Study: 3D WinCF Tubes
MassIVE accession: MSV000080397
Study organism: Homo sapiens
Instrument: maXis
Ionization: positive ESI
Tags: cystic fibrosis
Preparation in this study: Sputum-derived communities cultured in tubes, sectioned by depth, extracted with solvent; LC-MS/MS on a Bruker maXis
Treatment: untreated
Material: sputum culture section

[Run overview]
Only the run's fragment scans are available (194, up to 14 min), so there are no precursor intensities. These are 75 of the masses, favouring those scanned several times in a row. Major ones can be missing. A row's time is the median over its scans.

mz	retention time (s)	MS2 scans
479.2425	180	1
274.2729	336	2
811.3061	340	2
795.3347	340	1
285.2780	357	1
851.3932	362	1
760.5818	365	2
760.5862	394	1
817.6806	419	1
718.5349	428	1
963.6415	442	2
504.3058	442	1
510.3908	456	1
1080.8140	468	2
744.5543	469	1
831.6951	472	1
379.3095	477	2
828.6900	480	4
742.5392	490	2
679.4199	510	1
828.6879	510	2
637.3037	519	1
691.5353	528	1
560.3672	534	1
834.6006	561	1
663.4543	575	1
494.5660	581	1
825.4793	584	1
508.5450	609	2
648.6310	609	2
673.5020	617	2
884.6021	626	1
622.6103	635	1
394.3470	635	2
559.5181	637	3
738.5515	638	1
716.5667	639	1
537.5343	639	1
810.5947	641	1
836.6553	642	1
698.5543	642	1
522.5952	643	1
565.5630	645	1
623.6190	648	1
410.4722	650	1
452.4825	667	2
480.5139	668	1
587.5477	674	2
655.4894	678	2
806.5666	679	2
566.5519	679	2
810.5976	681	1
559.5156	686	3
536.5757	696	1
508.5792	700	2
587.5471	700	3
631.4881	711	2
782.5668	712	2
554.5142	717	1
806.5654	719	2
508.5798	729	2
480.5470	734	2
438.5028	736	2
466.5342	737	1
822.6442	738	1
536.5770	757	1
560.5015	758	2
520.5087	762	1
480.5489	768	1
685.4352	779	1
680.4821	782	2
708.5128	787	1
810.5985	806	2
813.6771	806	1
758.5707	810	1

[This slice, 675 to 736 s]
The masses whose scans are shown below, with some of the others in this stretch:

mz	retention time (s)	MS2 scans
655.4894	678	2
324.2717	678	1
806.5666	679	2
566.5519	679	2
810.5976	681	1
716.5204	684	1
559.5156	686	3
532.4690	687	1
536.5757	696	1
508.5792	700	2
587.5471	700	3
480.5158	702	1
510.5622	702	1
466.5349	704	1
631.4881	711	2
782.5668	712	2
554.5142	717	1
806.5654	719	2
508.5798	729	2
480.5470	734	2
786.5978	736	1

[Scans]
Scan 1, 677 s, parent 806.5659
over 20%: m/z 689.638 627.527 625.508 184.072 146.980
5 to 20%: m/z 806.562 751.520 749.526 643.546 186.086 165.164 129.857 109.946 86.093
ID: Tentative composition C46H81NO8P+. (p = 0.74). Class: Glycerophospholipids.
Peak formulas, by exact mass: 165.164: C12H21+ | 751.520: C43H76O8P+ (loss of C3H5N) | 806.562: precursor

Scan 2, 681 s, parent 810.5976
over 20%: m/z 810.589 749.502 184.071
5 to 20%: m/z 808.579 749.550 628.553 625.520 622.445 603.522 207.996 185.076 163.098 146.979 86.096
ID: Probably PC 38:4, C46H84NO8P, as [M+H]+. (p = 0.78).
Peak formulas, by exact mass: 86.096: C5H12N+ | 622.445: C32H65NO8P+ (loss of C14H20) | 625.520: C41H69O4+ | 749.550: C44H78O7P+ (loss of C2H7NO) | 810.589: precursor

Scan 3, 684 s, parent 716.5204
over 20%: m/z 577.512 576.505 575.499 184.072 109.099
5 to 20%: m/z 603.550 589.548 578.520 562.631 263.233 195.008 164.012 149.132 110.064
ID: Tentative composition C39H75NO8P+.

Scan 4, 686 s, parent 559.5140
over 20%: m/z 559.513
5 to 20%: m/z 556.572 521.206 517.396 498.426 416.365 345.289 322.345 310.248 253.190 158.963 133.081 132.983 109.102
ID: Tentative composition C34H68N2NaO2+. Another ion of the same compound would help confirm this.

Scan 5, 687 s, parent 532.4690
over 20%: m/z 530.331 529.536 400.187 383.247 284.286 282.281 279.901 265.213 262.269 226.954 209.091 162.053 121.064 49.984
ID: Tentative composition C32H63NNaO3+. Another ion of the same compound would help confirm this. Much of the strong signal is not assigned to this ion.

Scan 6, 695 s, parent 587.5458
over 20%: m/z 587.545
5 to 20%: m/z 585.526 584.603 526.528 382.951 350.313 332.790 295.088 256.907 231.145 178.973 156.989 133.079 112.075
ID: Tentative composition C36H72N2NaO2+. Another ion of the same compound would help confirm this.

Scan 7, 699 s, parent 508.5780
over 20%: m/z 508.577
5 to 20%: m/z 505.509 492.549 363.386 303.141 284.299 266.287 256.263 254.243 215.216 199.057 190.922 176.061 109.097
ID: Tentative composition C35H74N+. This scan alone may not settle the call.

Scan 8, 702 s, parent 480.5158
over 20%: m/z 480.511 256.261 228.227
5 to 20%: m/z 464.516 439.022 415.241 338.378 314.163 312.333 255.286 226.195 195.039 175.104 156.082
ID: Tentative composition C32H66NO+. This scan alone may not settle the call.

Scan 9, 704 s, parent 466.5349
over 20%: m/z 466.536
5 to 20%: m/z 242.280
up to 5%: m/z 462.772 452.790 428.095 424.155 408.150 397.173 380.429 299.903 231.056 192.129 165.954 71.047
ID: Tentative composition C32H68N+. This scan alone may not settle the call.

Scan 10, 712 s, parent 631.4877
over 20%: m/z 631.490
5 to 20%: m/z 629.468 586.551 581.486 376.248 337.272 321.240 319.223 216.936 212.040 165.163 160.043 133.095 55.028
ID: Tentative composition C37H68NaO6+. Another ion of the same compound would help confirm this.

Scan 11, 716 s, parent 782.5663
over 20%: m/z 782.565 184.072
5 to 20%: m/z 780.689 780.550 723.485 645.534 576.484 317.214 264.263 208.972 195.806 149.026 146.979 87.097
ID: Likely formula C44H80NO8P ([M+H]+, ion C44H81NO8P+). (p = 0.89). Class: Glycerophospholipids.
Peak formulas, by exact mass: 645.534: C41H74O3P+ (loss of C3H7NO5) | 782.565: precursor

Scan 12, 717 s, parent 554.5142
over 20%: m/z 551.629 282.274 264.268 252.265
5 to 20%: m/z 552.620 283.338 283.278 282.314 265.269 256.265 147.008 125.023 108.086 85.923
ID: Probably Cer 34:1;O3, C34H67NO4, as [M+H]+. Much of the strong signal is not assigned to this ion.

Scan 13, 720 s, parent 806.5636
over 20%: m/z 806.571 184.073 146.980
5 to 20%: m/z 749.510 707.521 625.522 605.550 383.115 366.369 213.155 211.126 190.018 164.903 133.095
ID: Tentatively the lipid PC 38:6 (C46H80NO8P, [M+H]+). This scan alone may not settle the call. (p = 0.68).
Peak formulas, by exact mass: 366.369: C24H48NO+ | 605.550: C39H73O4+ | 625.522: C41H69O4+ (loss of C5H12NO4P) | 749.510: C43H74O8P+ (loss of C3H7N) | 806.571: precursor

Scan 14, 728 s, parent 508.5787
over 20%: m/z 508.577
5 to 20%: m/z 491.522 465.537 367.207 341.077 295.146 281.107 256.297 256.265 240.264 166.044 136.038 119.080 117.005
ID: Tentative composition C35H74N+. This scan alone may not settle the call. Much of the strong signal is not assigned to this ion.

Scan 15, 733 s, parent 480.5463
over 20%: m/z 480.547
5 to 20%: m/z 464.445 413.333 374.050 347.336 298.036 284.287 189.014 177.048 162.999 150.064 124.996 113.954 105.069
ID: Tentative composition C33H70N+. This scan alone may not settle the call.

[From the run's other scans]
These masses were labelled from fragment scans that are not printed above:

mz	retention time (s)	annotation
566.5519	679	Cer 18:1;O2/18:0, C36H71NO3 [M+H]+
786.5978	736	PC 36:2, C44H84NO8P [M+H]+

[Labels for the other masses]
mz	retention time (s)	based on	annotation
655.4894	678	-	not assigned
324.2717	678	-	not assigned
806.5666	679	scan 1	tentatively C46H81NO8P+
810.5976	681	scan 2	likely PC 38:4, C46H84NO8P [M+H]+
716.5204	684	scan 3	tentatively C39H75NO8P+
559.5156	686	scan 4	tentatively C34H68N2NaO2+
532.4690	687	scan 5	tentatively C32H63NNaO3+ (the spectrum may be mixed)
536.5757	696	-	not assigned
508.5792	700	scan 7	tentatively C35H74N+
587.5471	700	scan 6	tentatively C36H72N2NaO2+
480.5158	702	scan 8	tentatively C32H66NO+
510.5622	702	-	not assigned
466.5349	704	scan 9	tentatively C32H68N+
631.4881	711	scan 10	tentatively C37H68NaO6+
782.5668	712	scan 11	probably C44H80NO8P [M+H]+
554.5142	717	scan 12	likely Cer 34:1;O3, C34H67NO4 [M+H]+ (the spectrum may be mixed)
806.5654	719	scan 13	tentatively PC 38:6, C46H80NO8P [M+H]+
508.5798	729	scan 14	tentatively C35H74N+ (the spectrum may be mixed)
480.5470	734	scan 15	tentatively C33H70N+